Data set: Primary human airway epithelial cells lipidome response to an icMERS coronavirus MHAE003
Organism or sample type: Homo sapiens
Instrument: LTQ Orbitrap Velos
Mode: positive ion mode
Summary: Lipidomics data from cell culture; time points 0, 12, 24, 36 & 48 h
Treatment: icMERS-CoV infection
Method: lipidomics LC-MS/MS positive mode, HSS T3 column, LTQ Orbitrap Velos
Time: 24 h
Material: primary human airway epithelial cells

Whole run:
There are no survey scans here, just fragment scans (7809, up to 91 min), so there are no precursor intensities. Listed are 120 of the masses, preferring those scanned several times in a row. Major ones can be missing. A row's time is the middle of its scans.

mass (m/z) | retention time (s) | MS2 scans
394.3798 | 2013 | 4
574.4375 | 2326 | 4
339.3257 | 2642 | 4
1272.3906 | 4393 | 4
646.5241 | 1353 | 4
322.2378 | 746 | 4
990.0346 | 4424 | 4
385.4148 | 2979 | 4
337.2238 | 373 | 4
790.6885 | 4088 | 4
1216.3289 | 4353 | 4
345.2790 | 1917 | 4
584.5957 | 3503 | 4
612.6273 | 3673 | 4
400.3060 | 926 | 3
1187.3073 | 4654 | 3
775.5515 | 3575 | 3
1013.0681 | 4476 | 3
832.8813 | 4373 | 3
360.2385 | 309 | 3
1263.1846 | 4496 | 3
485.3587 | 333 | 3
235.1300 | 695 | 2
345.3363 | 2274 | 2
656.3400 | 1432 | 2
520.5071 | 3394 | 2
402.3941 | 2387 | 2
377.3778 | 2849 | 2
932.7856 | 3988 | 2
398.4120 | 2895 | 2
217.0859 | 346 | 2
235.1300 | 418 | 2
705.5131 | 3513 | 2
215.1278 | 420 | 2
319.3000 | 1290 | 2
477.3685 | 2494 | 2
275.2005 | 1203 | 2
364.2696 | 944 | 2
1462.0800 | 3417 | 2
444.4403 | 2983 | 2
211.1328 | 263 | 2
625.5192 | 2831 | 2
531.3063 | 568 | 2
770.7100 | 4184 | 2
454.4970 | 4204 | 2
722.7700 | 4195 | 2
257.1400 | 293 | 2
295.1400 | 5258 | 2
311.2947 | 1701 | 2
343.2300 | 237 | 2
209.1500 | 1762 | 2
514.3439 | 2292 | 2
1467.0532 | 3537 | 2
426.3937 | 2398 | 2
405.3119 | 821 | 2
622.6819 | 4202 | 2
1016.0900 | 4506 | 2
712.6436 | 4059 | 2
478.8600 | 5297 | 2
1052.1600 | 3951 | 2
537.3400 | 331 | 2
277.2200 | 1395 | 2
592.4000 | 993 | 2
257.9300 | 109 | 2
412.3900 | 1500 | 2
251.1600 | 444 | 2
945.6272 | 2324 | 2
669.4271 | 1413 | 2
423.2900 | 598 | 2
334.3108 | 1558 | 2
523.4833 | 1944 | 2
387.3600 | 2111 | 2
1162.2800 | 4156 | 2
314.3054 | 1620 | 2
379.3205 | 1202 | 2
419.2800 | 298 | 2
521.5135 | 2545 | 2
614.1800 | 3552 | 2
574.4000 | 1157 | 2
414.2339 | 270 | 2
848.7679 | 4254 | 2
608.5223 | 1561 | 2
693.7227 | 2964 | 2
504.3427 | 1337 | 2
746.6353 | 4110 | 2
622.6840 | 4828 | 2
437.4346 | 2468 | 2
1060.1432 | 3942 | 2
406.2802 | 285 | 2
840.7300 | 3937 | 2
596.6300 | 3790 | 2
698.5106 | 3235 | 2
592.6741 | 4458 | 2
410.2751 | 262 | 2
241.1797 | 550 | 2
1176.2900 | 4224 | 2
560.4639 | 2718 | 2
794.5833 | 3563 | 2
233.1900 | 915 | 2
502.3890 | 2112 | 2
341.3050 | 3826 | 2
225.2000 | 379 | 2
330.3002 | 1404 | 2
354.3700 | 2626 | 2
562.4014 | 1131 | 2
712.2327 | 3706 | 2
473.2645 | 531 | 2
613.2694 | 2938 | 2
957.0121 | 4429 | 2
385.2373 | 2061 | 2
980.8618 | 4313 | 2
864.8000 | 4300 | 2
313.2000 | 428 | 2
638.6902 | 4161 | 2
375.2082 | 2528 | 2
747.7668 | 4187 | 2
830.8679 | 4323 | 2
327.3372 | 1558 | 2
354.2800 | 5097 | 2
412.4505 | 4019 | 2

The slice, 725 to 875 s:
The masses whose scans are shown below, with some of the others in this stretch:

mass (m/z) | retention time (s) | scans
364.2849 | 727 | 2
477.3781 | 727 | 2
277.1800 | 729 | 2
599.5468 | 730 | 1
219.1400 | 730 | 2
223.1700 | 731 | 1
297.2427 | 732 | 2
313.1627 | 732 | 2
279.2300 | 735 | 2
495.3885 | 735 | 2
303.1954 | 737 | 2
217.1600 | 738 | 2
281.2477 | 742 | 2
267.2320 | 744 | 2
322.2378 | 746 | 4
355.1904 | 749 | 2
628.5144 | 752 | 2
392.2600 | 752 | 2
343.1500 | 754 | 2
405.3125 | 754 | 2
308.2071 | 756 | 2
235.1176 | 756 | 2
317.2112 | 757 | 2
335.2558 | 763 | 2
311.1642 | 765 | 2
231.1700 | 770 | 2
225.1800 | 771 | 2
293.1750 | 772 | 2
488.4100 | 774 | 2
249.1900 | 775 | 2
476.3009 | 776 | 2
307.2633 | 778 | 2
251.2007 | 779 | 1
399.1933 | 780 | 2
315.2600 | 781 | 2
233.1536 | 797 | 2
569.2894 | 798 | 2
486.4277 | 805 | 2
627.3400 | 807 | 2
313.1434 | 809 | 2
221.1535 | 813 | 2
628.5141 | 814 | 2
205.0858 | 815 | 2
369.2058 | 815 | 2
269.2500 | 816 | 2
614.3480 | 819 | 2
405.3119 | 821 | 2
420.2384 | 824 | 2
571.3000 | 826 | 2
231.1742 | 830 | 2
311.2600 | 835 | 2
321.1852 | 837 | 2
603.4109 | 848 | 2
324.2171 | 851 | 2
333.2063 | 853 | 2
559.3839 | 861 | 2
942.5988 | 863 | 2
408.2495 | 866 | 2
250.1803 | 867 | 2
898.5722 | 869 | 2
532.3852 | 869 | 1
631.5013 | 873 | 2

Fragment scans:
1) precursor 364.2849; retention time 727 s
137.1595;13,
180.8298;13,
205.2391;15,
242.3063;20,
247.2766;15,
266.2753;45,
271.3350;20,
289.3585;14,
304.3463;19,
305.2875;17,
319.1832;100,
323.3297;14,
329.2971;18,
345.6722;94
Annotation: Tentative composition C22H38NO3+. This scan alone may not settle the call. Some main peaks are unassigned, so the spectrum may be mixed.

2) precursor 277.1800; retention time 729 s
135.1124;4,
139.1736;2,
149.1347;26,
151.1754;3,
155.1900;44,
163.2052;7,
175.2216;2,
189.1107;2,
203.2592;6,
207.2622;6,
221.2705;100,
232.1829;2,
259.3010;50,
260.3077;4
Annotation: Ion formula C17H25O3+; adduct and structure open. This scan alone may not settle the call. Some main peaks are unassigned, so the spectrum may be mixed.

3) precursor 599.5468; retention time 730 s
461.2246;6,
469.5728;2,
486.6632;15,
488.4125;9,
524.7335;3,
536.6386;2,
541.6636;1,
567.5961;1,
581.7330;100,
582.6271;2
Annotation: Tentative composition C35H67N8+. This scan alone may not settle the call. Some main peaks are unassigned, so the spectrum may be mixed.

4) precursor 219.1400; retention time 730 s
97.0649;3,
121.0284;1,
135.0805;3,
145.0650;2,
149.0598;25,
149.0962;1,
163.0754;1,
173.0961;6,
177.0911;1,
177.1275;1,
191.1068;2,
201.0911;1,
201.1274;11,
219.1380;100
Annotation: C14H19O2+; most likely C14H18O2 as [M+H]+. No structure assigned.
Fragment ions: m/z 219.1380 C14H19O2+ precursor; m/z 201.1274 C14H17O+ loss of H2O; m/z 191.1068 C12H15O2+ loss of C2H4; m/z 177.1275 C12H17O+ loss of C2H2O; m/z 177.0911 C11H13O2+ loss of C3H6; m/z 173.0961 C12H13O+ loss of C2H6O; m/z 163.0754 C10H11O2+ loss of C4H8; m/z 149.0962 C10H13O+ loss of C4H6O; m/z 149.0598 C9H9O2+ loss of C5H10; m/z 145.0650 C10H9O+ loss of C4H10O; m/z 135.0805 C9H11O+ loss of C5H8O; m/z 121.0284 C7H5O2+ loss of C7H14; m/z 97.0649 C6H9O+

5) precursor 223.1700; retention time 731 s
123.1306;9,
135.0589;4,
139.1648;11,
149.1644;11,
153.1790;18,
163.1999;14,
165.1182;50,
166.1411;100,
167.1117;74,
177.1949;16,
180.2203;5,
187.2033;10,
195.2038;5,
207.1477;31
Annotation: Tentative composition C14H23O2+. This scan alone may not settle the call. Some main peaks are unassigned, so the spectrum may be mixed.

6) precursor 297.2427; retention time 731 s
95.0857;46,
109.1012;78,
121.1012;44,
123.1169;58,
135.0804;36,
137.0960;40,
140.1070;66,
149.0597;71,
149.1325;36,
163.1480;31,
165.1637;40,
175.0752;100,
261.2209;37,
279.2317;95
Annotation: C18H33O3+; most likely C18H32O3 as [M+H]+. No structure assigned.
Fragment ions: m/z 279.2317 C18H31O2+ loss of H2O; m/z 261.2209 C18H29O+ loss of 2 H2O; m/z 165.1637 C12H21+; m/z 163.1480 C12H19+; m/z 149.1325 C11H17+; m/z 137.0960 C9H13O+; m/z 135.0804 C9H11O+; m/z 123.1169 C9H15+; m/z 121.1012 C9H13+; m/z 109.1012 C8H13+; m/z 95.0857 C7H11+

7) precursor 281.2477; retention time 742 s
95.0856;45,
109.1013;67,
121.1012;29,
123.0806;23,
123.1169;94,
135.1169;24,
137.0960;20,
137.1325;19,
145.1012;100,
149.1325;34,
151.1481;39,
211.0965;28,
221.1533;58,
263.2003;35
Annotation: Ion formula C18H33O2+; adduct and structure open.
Fragment ions: m/z 151.1481 C11H19+; m/z 149.1325 C11H17+; m/z 145.1012 C11H13+; m/z 137.1325 C10H17+; m/z 137.0960 C9H13O+; m/z 135.1169 C10H15+; m/z 123.1169 C9H15+; m/z 123.0806 C8H11O+; m/z 121.1012 C9H13+; m/z 109.1013 C8H13+; m/z 95.0856 C7H11+

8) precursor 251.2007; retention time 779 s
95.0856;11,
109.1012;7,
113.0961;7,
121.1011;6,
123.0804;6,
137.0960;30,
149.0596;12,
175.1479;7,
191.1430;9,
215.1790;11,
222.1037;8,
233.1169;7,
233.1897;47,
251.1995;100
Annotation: Ion formula C16H27O2+; adduct and structure open.
Fragment ions: m/z 251.1995 C16H27O2+ precursor; m/z 233.1897 C16H25O+ loss of H2O; m/z 215.1790 C16H23+ loss of 2 H2O; m/z 191.1430 C13H19O+ loss of C3H8O; m/z 175.1479 C13H19+ loss of C3H8O2; m/z 137.0960 C9H13O+; m/z 123.0804 C8H11O+; m/z 121.1011 C9H13+; m/z 113.0961 C7H13O+; m/z 109.1012 C8H13+; m/z 95.0856 C7H11+

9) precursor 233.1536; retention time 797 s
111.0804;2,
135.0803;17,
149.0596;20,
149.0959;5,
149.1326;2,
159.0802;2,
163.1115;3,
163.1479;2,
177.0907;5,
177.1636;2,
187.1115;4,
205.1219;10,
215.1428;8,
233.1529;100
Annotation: C15H21O2+; most likely C15H20O2 as [M+H]+. No structure assigned.
Fragment ions: m/z 233.1529 C15H21O2+ precursor; m/z 215.1428 C15H19O+ loss of H2O; m/z 205.1219 C13H17O2+ loss of C2H4; m/z 187.1115 C13H15O+ loss of C2H6O; m/z 177.1636 C13H21+ loss of C2O2; m/z 177.0907 C11H13O2+ loss of C4H8; m/z 163.1479 C12H19+ loss of C3H2O2; m/z 163.1115 C11H15O+ loss of C4H6O; m/z 159.0802 C11H11O+ loss of C4H10O; m/z 149.1326 C11H17+ loss of C4H4O2; m/z 149.0959 C10H13O+ loss of C5H8O; m/z 149.0596 C9H9O2+ loss of C6H12; m/z 135.0803 C9H11O+ loss of C6H10O; m/z 111.0804 C7H11O+

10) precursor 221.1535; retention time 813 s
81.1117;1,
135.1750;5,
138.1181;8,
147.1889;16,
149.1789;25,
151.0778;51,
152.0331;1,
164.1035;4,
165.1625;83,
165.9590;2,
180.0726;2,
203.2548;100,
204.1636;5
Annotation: Ion formula C14H21O2+; adduct and structure open. This scan alone may not settle the call. Some main peaks are unassigned, so the spectrum may be mixed.

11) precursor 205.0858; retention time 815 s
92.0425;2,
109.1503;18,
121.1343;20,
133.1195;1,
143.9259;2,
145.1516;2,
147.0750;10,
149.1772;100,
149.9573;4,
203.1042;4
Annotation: Ion formula C12H13O3+; adduct and structure open. This scan alone may not settle the call. Some main peaks are unassigned, so the spectrum may be mixed.

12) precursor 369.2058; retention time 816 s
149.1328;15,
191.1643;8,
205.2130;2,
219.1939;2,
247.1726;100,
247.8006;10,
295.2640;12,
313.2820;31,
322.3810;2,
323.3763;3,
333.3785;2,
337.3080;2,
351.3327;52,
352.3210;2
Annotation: Ion formula C23H29O4+; adduct and structure open. This scan alone may not settle the call. Some main peaks are unassigned, so the spectrum may be mixed.

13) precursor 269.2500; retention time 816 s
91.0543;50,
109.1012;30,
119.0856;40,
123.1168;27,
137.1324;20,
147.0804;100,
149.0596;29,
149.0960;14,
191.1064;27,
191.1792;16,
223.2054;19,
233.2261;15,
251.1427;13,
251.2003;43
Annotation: Unknown.

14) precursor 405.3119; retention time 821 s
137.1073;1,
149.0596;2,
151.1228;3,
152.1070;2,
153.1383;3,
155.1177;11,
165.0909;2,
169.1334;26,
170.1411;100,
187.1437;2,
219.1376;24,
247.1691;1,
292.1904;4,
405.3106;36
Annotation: Tentative composition C24H41N2O3+. This scan alone may not settle the call.
Fragment ions: m/z 405.3106 C24H41N2O3+ precursor; m/z 219.1376 C14H19O2+; m/z 169.1334 C9H17N2O+; m/z 155.1177 C8H15N2O+

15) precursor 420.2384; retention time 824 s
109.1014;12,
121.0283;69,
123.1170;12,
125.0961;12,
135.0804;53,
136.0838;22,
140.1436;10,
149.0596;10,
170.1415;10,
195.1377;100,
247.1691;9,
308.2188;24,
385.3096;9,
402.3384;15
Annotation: Small ions: 140.1436 C9H18N+, 123.1170 C9H15+, 109.1014 C8H13+.

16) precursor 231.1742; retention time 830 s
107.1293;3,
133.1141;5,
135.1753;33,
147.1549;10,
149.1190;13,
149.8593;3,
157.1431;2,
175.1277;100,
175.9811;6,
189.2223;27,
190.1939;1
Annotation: Ion formula C16H23O+; adduct and structure open. This scan alone may not settle the call. Some main peaks are unassigned, so the spectrum may be mixed.

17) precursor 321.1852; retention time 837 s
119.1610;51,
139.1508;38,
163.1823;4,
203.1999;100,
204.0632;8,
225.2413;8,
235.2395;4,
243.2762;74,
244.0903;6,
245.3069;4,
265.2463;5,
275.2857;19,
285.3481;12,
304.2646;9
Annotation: Ion formula C22H25O2+; adduct and structure open. This scan alone may not settle the call. Some main peaks are unassigned, so the spectrum may be mixed.

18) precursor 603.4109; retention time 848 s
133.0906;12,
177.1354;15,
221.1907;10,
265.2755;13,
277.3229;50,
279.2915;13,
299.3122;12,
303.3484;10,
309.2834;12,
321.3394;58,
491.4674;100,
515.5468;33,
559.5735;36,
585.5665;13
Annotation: Tentative composition C32H59O10+. This scan alone may not settle the call. Some main peaks are unassigned, so the spectrum may be mixed.

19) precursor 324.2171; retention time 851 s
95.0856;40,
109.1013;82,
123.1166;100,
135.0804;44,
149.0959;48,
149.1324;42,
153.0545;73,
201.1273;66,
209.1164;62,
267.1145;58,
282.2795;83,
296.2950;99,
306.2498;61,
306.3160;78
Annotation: Ion formula C18H30NO4+; adduct and structure open. This scan alone may not settle the call.
Fragment ions: m/z 209.1164 C12H17O3+; m/z 153.0545 C8H9O3+; m/z 149.1324 C11H17+; m/z 149.0959 C10H13O+; m/z 135.0804 C9H11O+; m/z 123.1166 C9H15+; m/z 109.1013 C8H13+; m/z 95.0856 C7H11+

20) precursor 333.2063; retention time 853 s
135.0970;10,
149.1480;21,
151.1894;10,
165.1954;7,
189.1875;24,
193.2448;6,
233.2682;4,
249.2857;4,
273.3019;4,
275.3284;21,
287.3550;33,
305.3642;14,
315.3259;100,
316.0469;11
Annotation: Ion formula C20H29O4+; adduct and structure open. This scan alone may not settle the call. Some main peaks are unassigned, so the spectrum may be mixed.

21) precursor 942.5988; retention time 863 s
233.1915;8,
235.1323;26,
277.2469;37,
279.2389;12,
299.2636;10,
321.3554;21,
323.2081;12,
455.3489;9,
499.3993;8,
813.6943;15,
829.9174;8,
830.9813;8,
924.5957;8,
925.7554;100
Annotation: Ion formula C46H88NO18+; adduct and structure open. This scan alone may not settle the call. Some main peaks are unassigned, so the spectrum may be mixed.

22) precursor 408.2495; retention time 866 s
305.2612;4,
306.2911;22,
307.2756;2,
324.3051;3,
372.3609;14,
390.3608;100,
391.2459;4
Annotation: Tentative composition C21H34N3O5+. This scan alone may not settle the call. Some main peaks are unassigned, so the spectrum may be mixed.

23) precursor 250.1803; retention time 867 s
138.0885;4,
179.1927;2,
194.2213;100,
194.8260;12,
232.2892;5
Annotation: Ion formula C15H24NO2+; adduct and structure open. This scan alone may not settle the call. Some main peaks are unassigned, so the spectrum may be mixed.

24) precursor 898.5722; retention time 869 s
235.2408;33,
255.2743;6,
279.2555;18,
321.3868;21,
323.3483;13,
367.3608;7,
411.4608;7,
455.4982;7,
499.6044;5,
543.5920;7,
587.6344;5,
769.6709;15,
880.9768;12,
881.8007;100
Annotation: Ion formula C44H84NO17+; adduct and structure open. This scan alone may not settle the call. Some main peaks are unassigned, so the spectrum may be mixed.

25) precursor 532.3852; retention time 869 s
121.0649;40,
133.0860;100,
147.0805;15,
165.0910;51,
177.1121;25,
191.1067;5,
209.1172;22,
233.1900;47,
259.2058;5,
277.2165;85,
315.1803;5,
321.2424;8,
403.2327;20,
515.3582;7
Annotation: [M+NH4]+ of C28H50O8, probably CC(C)(C)CC(C)(C)c1ccc(OCCOCCOCCOCCOCCOCCOCCO)cc1. Likely class: Benzene and substituted derivatives.
Fragment ions: m/z 515.3582 C28H51O8+ loss of NH3; m/z 403.2327 C20H35O8+ (piece *c1ccc(OCCOCCOCCOCCOCCOCCOCCO)cc1); m/z 315.1803 C16H27O6+; m/z 277.2165 C18H29O2+ (piece *CCOCCOc1ccc(C(C)(C)CC(C)(C)C)cc1); m/z 259.2058 C18H27O+; m/z 233.1900 C16H25O+ (piece *CCOc1ccc(C(C)(C)CC(C)(C)C)cc1); m/z 209.1172 C12H17O3+; m/z 191.1067 C12H15O2+; m/z 165.0910 C10H13O2+; m/z 147.0805 C10H11O+; m/z 121.0649 C8H9O+
Ranked candidates for C28H50O8 [M+NH4]+: CC(C)(C)CC(C)(C)c1ccc(OCCOCCOCCOCCOCCOCCOCCO)cc1 0.74; something else 0.26

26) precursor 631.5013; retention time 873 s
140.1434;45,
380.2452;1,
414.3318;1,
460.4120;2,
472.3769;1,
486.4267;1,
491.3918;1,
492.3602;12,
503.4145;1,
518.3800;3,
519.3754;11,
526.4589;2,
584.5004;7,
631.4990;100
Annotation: [M+Na]+ of C36H68N2O5; a weak lead is C=C(CCCCCCCC(=O)OC1CC(C)(C)N(OCCCCCCCC)C(C)(C)C1)OOC1CC(C)(C)NC(C)(C)C1 or something close to it.
Fragment ions: m/z 631.4990 C36H68N2NaO5+ precursor; m/z 519.3754 C28H52N2NaO5+; m/z 518.3800 C29H53NNaO5+; m/z 140.1434 C9H18N+

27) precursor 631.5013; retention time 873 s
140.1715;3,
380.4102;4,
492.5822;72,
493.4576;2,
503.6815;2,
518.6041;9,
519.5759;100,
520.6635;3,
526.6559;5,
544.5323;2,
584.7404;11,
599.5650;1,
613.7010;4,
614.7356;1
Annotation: Tentative composition C36H68N2NaO5+. This scan alone may not settle the call. Some main peaks are unassigned, so the spectrum may be mixed.

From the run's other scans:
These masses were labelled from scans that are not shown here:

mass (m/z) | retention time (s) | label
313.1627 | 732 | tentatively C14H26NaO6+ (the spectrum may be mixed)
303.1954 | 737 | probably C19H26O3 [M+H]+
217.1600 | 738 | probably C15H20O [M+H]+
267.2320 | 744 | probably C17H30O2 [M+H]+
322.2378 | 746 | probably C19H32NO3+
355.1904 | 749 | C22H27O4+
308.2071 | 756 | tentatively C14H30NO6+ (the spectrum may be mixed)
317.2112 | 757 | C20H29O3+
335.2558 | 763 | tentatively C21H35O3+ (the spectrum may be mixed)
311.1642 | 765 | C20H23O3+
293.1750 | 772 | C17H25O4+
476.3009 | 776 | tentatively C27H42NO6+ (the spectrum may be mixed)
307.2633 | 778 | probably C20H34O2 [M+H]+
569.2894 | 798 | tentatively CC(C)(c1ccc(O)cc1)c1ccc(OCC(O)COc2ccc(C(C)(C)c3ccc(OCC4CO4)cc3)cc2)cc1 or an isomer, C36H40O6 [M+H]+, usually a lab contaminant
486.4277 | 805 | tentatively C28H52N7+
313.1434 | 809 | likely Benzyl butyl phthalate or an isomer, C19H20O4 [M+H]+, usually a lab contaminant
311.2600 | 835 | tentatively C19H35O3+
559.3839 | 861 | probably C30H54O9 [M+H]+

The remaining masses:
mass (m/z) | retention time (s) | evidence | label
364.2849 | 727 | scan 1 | tentatively C22H38NO3+ (the spectrum may be mixed)
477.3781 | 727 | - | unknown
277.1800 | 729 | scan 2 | probably C17H25O3+ (the spectrum may be mixed)
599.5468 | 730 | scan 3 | tentatively C35H67N8+ (the spectrum may be mixed)
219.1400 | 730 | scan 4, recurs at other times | probably C14H18O2 [M+H]+ (perhaps background, or a peak's tail)
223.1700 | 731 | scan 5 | tentatively C14H23O2+ (the spectrum may be mixed)
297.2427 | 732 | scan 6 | probably C18H32O3 [M+H]+
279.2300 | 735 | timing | probably [M+H-H2O]+ of the molecule that gives 297.2427 (C18H32O3)
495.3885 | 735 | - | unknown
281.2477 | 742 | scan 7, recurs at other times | C18H33O2+ (perhaps background, or a peak's tail)
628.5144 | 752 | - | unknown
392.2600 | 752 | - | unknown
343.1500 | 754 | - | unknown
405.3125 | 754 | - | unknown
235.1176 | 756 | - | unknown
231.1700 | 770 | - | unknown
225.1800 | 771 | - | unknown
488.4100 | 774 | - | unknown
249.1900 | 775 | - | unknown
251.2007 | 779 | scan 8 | C16H27O2+
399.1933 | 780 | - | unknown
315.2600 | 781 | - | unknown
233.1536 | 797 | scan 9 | probably C15H20O2 [M+H]+
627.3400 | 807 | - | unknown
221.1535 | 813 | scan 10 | probably C14H21O2+ (the spectrum may be mixed)
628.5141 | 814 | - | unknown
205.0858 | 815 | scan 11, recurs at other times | probably C12H13O3+ (the spectrum may be mixed) (perhaps background, or a peak's tail)
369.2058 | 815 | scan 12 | probably C23H29O4+ (the spectrum may be mixed)
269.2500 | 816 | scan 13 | unknown
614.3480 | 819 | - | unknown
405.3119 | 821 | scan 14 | tentatively C24H41N2O3+
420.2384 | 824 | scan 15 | unknown
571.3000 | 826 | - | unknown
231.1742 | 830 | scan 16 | probably C16H23O+ (the spectrum may be mixed)
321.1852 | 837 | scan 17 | probably C22H25O2+ (the spectrum may be mixed)
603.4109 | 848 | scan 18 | tentatively C32H59O10+ (the spectrum may be mixed)
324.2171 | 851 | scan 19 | probably C18H30NO4+
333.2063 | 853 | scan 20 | probably C20H29O4+ (the spectrum may be mixed)
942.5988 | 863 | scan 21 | probably C46H88NO18+ (the spectrum may be mixed)
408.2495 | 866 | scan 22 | tentatively C21H34N3O5+ (the spectrum may be mixed)
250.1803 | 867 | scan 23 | probably C15H24NO2+ (the spectrum may be mixed)
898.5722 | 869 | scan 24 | probably C44H84NO17+ (the spectrum may be mixed), in a PEG-type series, so probably a contaminant
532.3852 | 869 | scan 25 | likely CC(C)(C)CC(C)(C)c1ccc(OCCOCCOCCOCCOCCOCCOCCO)cc1, C28H50O8 [M+NH4]+, usually a lab contaminant
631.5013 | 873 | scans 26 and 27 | tentatively C=C(CCCCCCCC(=O)OC1CC(C)(C)N(OCCCCCCCC)C(C)(C)C1)OOC1CC(C)(C)NC(C)(C)C1 or an isomer, C36H68N2O5 [M+Na]+

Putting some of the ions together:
- At 732 s, 2 masses probably come from one molecule, C18H32O3: 297.2427 [M+H]+ and 279.2300 [M+H-H2O]+.